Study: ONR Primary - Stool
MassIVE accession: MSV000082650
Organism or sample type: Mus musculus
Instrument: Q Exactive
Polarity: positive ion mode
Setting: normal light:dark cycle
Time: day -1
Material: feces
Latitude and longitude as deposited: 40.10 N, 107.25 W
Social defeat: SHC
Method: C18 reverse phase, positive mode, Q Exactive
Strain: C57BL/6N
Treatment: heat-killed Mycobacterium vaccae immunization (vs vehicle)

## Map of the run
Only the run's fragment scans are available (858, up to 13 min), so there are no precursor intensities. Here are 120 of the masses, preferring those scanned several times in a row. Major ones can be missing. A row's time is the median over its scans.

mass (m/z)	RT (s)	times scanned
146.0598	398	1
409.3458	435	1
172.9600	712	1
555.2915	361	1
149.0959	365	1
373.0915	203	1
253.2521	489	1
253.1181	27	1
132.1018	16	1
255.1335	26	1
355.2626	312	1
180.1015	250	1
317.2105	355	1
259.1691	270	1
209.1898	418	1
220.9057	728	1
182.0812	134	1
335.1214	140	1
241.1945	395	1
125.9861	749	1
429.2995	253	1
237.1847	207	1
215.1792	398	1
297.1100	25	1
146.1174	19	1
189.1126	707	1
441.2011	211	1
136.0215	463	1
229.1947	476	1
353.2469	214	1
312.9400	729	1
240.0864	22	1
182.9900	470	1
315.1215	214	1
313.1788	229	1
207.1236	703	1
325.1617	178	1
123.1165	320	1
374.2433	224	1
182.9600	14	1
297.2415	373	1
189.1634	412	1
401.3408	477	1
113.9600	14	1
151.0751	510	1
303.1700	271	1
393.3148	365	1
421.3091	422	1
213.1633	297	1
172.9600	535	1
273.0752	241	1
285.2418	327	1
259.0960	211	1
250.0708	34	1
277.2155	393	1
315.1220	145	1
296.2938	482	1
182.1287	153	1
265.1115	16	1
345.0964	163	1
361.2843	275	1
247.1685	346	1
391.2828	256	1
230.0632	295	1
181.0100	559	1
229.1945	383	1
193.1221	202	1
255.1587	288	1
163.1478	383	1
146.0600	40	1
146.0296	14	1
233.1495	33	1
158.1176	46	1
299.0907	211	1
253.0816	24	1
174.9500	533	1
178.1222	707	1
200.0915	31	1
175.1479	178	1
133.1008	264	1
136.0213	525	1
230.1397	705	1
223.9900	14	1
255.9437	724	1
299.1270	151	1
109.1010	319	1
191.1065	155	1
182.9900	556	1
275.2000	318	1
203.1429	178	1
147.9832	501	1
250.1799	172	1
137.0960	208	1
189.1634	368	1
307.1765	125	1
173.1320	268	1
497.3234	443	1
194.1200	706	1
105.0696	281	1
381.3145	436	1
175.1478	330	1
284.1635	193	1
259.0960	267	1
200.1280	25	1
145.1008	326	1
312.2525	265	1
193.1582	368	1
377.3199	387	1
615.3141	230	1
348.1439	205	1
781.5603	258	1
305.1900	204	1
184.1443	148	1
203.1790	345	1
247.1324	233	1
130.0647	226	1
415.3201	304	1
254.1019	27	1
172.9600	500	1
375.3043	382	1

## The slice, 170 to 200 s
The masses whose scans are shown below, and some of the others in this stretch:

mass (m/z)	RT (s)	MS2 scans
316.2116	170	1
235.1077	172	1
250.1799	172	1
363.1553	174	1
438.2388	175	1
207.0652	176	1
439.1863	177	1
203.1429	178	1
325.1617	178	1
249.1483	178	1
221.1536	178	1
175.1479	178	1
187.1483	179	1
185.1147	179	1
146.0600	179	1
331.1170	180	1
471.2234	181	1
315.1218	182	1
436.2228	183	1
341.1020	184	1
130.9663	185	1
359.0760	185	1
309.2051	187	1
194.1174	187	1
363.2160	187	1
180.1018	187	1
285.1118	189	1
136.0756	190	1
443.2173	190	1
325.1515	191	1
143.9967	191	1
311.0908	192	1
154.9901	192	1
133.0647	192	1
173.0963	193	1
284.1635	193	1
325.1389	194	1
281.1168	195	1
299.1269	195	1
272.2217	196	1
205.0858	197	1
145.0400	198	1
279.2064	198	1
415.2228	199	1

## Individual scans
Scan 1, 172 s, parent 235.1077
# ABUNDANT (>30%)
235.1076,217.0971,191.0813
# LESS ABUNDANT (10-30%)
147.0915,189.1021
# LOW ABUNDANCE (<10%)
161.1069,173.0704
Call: Tentatively 4-(2-hydroxyethyl)-6,7-dimethyl-1H-quinoxaline-2,3-dione, Cc1cc2[nH]c(=O)c(=O)n(CCO)c2cc1C (C12H14N2O3, [M+H]+).
Peak assignments: 235.1076 = C12H15N2O3+ precursor | 217.0971 = C12H13N2O2+ (H2O lost) | 191.0813 = C10H11N2O2+ (C2H4O lost) | 189.1021 = C11H13N2O+ (CH2O2 lost) | 173.0704 = C10H9N2O+ (C2H6O2 lost) | 161.1069 = C10H13N2+ (C2H2O3 lost) | 147.0915 = C9H11N2+ (C3H4O3 lost)
Structure candidates for C12H14N2O3 [M+H]+, most likely first: 4-(2-hydroxyethyl)-6,7-dimethyl-1H-quinoxaline-2,3-dione, Cc1cc2[nH]c(=O)c(=O)n(CCO)c2cc1C, p=0.56 | other, p=0.44

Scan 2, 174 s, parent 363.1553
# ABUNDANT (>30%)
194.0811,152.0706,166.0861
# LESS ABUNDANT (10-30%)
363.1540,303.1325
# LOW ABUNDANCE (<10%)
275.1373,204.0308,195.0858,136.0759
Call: Tentative composition C18H23N2O6+.
Peak assignments: 363.1540 = C18H23N2O6+ precursor | 303.1325 = C16H19N2O4+ (C2H4O2 lost) | 194.0811 = C10H12NO3+ (C8H11NO3 lost) | 166.0861 = C9H12NO2+ (C9H11NO4 lost) | 152.0706 = C8H10NO2+ | 136.0759 = C8H10NO+

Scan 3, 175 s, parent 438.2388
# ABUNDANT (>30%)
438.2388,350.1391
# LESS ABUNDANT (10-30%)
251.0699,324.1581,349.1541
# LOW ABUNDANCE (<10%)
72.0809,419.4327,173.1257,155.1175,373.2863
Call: Likely formula C25H31N3O4 ([M+H]+, ion C25H32N3O4+).
Peak assignments: 438.2388 = C25H32N3O4+ precursor | 350.1391 = C21H20NO4+ (C4H12N2 lost) | 349.1541 = C21H21N2O3+ (C4H11NO lost) | 324.1581 = C20H22NO3+ (C5H10N2O lost) | 251.0699 = C16H11O3+ (C9H21N3O lost) | 155.1175 = C8H15N2O+ | 72.0809 = C4H10N+

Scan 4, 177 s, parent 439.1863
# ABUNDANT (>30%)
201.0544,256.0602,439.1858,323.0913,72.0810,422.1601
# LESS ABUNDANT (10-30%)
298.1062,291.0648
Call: Likely formula C24H26N2O6 ([M+H]+, ion C24H27N2O6+).
Peak assignments: 439.1858 = C24H27N2O6+ precursor | 422.1601 = C24H24NO6+ (NH3 lost) | 323.0913 = C19H15O5+ (C5H12N2O lost) | 298.1062 = C17H16NO4+ (C7H11NO2 lost) | 291.0648 = C18H11O4+ (C6H16N2O2 lost) | 256.0602 = C14H10NO4+ (C10H17NO2 lost) | 201.0544 = C12H9O3+ | 72.0810 = C4H10N+

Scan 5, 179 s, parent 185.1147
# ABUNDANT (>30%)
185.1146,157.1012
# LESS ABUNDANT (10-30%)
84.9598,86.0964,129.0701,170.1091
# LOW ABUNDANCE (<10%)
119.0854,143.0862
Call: Unassigned.

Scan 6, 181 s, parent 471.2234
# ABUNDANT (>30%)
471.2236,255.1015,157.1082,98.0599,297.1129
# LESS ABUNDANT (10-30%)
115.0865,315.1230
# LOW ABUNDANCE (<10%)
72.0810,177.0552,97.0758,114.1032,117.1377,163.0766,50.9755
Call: Candidate ion formulas, none certain: C24H31N4O6+ 0.19. Low-mass fragments fit 157.1082 C6H13N4O+, 115.0865 C5H11N2O+, 98.0599 C5H8NO+, 97.0758 C5H9N2+, 72.0810 C4H10N+.

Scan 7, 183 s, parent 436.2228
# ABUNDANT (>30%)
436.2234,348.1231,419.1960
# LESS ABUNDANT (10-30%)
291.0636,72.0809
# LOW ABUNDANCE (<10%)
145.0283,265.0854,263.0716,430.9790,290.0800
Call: Likely formula C25H29N3O4 ([M+H]+, ion C25H30N3O4+).
Peak assignments: 436.2234 = C25H30N3O4+ precursor | 419.1960 = C25H27N2O4+ (NH3 lost) | 348.1231 = C21H18NO4+ (C4H12N2 lost) | 291.0636 = C16H9N3O3+• | 290.0800 = C18H12NO3+ (C7H18N2O lost) | 265.0854 = C17H13O3+ (C8H17N3O lost) | 145.0283 = C9H5O2+ | 72.0809 = C4H10N+
Structure candidates for C25H29N3O4 [M+H]+, most likely first: Cadabicine, O=C1C=Cc2ccc(O)c(c2)Oc2ccc(cc2)C=CC(=O)NCCCNCCCCN1, p=0.22 | O=C1C=Cc2ccc(cc2)Oc2cc(ccc2O)C=CC(=O)NCCCNCCCCN1 (in silico), p=0.06 | other, p=0.72

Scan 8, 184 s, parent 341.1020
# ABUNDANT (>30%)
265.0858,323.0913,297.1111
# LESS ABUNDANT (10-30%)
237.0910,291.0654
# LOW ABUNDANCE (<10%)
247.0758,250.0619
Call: Likely formula C19H16O6 ([M+H]+, ion C19H17O6+).
Peak assignments: 323.0913 = C19H15O5+ (H2O lost) | 297.1111 = C18H17O4+ (CO2 lost) | 291.0654 = C18H11O4+ | 265.0858 = C17H13O3+ (C2H4O3 lost) | 247.0758 = C17H11O2+ (C2H6O4 lost) | 237.0910 = C16H13O2+ (C3H4O4 lost)

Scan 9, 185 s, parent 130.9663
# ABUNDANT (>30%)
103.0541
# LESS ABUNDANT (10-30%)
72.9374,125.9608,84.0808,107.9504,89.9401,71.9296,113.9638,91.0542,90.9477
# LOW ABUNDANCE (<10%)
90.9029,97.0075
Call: Likely inorganic or metal-containing ion.

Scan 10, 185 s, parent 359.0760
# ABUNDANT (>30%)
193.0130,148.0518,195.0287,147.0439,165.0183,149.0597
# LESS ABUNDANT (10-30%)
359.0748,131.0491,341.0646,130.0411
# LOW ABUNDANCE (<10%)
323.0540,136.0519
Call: Likely formula C18H14O8 ([M+H]+, ion C18H15O8+). Class: Coumarinolignans.
Peak assignments: 359.0748 = C18H15O8+ precursor | 341.0646 = C18H13O7+ (H2O lost) | 323.0540 = C18H11O6+ (2 H2O lost) | 195.0287 = C9H7O5+ (C9H8O3 lost) | 193.0130 = C9H5O5+ (C9H10O3 lost) | 165.0183 = C8H5O4+ (C10H10O4 lost) | 149.0597 = C9H9O2+ | 148.0518 = C9H8O2+• | 147.0439 = C9H7O2+ | 131.0491 = C9H7O+ | 130.0411 = C9H6O+•
Structure candidates for C18H14O8 [M+H]+, most likely first: O=c1ccc2cc3c(c(O)c2o1)OC(CO)C(c1ccc(O)c(O)c1)O3 (in silico), p=0.06 | O=c1ccc2cc(O)c3c(c2o1)OC(CO)C(c1ccc(O)c(O)c1)O3 (in silico), p=0.06 | other, p=0.88

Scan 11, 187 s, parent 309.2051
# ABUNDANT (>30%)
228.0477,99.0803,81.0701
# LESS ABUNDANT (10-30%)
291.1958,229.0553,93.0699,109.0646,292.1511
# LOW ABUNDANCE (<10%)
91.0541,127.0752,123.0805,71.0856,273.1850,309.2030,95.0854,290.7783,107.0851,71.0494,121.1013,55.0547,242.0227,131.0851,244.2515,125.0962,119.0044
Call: Tentative composition C18H29O4+.
Peak assignments: 309.2030 = C18H29O4+ precursor | 291.1958 = C18H27O3+ (H2O lost) | 273.1850 = C18H25O2+ (2 H2O lost) | 131.0851 = C10H11+ (C8H18O4 lost) | 127.0752 = C7H11O2+ (C11H18O2 lost) | 125.0962 = C8H13O+ (C10H16O3 lost) | 123.0805 = C8H11O+ (C10H18O3 lost) | 121.1013 = C9H13+ (C9H16O4 lost) | 109.0646 = C7H9O+ | 107.0851 = C8H11+ | 99.0803 = C6H11O+ | 95.0854 = C7H11+ | 93.0699 = C7H9+ | 91.0541 = C7H7+ | 81.0701 = C6H9+ | 71.0856 = C5H11+ | 71.0494 = C4H7O+ | 55.0547 = C4H7+

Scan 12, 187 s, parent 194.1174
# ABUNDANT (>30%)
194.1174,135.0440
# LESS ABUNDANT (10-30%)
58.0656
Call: Tentatively (4-carboxyphenyl)methyl-trimethylazanium, C[N+](C)(C)Cc1ccc(C(=O)O)cc1 (C11H16NO2, [M]+).
Peak assignments: 194.1174 = C11H16NO2+ precursor | 135.0440 = C8H7O2+ (C3H9N lost) | 58.0656 = C3H8N+ (C8H8O2 lost)
Structure candidates for C11H16NO2 [M]+, most likely first: (4-carboxyphenyl)methyl-trimethylazanium, C[N+](C)(C)Cc1ccc(C(=O)O)cc1, p=0.58 | (3-carboxyphenyl)methyl-trimethylazanium, C[N+](C)(C)Cc1cccc(C(=O)O)c1, p=0.06 | other, p=0.36

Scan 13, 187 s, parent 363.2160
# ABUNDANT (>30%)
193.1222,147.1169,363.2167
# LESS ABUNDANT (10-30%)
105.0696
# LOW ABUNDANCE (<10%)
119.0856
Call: Likely formula C21H30O5 ([M+H]+, ion C21H31O5+).
Peak assignments: 363.2167 = C21H31O5+ precursor | 193.1222 = C12H17O2+ (C9H14O3 lost) | 147.1169 = C11H15+ | 119.0856 = C9H11+ | 105.0696 = C8H9+

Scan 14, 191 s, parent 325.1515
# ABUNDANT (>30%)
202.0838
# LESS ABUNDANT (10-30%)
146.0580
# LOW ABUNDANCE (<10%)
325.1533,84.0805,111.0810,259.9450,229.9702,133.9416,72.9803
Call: The ion is C17H22N2NaO3+. This scan alone may not settle the call.
Peak assignments: 325.1533 = C17H22N2NaO3+ precursor | 202.0838 = C10H13NNaO2+ (C7H9NO lost) | 146.0580 = C7H9NNaO+ (C10H13NO2 lost) | 111.0810 = C7H11O+ | 84.0805 = C5H10N+

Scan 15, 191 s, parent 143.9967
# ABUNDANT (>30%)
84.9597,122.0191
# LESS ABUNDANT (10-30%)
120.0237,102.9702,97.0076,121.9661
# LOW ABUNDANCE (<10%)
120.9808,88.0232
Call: Likely inorganic or metal-containing ion. This scan alone may not settle the call.

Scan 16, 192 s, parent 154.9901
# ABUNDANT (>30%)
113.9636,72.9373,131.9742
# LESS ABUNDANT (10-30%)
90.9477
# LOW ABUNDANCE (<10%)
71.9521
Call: Likely inorganic or metal-containing ion.

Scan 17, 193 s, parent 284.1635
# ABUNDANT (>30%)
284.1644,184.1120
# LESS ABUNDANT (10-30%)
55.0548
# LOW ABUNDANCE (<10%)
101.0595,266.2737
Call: Likely formula C18H21NO2 ([M+H]+, ion C18H22NO2+).
Peak assignments: 284.1644 = C18H22NO2+ precursor | 184.1120 = C13H14N+ (C5H8O2 lost) | 101.0595 = C5H9O2+ (C13H13N lost) | 55.0548 = C4H7+

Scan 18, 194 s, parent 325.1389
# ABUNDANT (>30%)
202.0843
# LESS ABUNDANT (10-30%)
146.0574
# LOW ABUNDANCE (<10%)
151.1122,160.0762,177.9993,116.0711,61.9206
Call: Candidate ion formulas, none certain: C15H21N2O6+ 0.75. The first would be C15H20N2O6 as [M+H]+. Under C15H21N2O6+: fragment formulas: 160.0762 C10H10NO+, 151.1122 C10H15O+, 116.0711 C5H10NO2+.

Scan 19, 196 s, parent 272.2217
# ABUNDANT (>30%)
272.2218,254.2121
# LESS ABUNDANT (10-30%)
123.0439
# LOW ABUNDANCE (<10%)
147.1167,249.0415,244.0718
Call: The ion is C15H30NO3+.
Peak assignments: 272.2218 = C15H30NO3+ precursor | 254.2121 = C15H28NO2+ (H2O lost) | 147.1167 = C11H15+ | 123.0439 = C7H7O2+
Structure candidates, most likely first: Trichocarane a, CC(C)C1(O)C(O)CC2(C)CC3OC3(C)CCC21 as [M+NH4]+, p=0.07 | 11-morpholin-4-ylundecanoic acid, O=C(O)CCCCCCCCCCN1CCOCC1 as [M+H]+, p=0.04 | other, p=0.89

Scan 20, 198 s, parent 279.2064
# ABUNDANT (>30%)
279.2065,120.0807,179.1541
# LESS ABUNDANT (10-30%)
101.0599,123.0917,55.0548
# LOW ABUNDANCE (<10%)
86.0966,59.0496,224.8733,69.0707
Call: Tentative composition C16H27N2O2+.
Peak assignments: 279.2065 = C16H27N2O2+ precursor | 179.1541 = C11H19N2+ (C5H8O2 lost) | 123.0917 = C7H11N2+ (C9H16O2 lost) | 120.0807 = C8H10N+ (C8H17NO2 lost) | 101.0599 = C5H9O2+ (C11H18N2 lost) | 86.0966 = C5H12N+ (C11H15NO2 lost) | 69.0707 = C5H9+ | 59.0496 = C3H7O+ | 55.0548 = C4H7+

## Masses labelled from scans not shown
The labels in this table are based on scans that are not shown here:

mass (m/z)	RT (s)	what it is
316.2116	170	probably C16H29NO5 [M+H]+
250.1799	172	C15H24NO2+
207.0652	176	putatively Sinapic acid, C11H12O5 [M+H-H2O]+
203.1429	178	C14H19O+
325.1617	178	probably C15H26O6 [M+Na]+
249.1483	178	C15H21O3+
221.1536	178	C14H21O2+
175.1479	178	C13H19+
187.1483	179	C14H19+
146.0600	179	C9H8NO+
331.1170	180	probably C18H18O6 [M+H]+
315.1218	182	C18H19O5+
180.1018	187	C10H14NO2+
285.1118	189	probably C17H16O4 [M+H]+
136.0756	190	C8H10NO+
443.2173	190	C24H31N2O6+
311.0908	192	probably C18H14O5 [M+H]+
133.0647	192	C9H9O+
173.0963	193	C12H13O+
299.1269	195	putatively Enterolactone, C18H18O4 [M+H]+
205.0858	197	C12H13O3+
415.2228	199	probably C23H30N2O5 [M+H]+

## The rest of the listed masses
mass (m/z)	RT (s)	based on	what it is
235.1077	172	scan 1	tentatively 4-(2-hydroxyethyl)-6,7-dimethyl-1H-quinoxaline-2,3-dione, C12H14N2O3 [M+H]+
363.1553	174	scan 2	tentatively C18H23N2O6+
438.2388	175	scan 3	probably C25H31N3O4 [M+H]+
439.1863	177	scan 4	probably C24H26N2O6 [M+H]+
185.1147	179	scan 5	no label
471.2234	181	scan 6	no label
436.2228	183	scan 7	probably C25H29N3O4 [M+H]+
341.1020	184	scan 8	probably C19H16O6 [M+H]+
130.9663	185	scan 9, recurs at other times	probably an inorganic or metal-containing ion (perhaps background, or a peak's tail)
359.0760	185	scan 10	probably C18H14O8 [M+H]+
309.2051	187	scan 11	tentatively C18H29O4+
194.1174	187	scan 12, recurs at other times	tentatively (4-carboxyphenyl)methyl-trimethylazanium, C11H16NO2 [M]+, usually a lab contaminant (perhaps background, or a peak's tail)
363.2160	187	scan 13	probably C21H30O5 [M+H]+
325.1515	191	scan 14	probably C17H22N2NaO3+
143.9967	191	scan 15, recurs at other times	probably an inorganic or metal-containing ion (perhaps background, or a peak's tail)
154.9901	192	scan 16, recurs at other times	probably an inorganic or metal-containing ion (perhaps background, or a peak's tail)
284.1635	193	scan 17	probably C18H21NO2 [M+H]+
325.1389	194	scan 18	no label
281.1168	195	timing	probably [M+H-H2O]+ of the molecule that gives 299.1269 (putatively Enterolactone)
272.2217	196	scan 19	C15H30NO3+
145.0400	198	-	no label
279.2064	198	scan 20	tentatively C16H27N2O2+

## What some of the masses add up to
- At 195 s, 2 masses probably come from one molecule, putatively Enterolactone (C18H18O4): 299.1269 [M+H]+ and 281.1168 [M+H-H2O]+.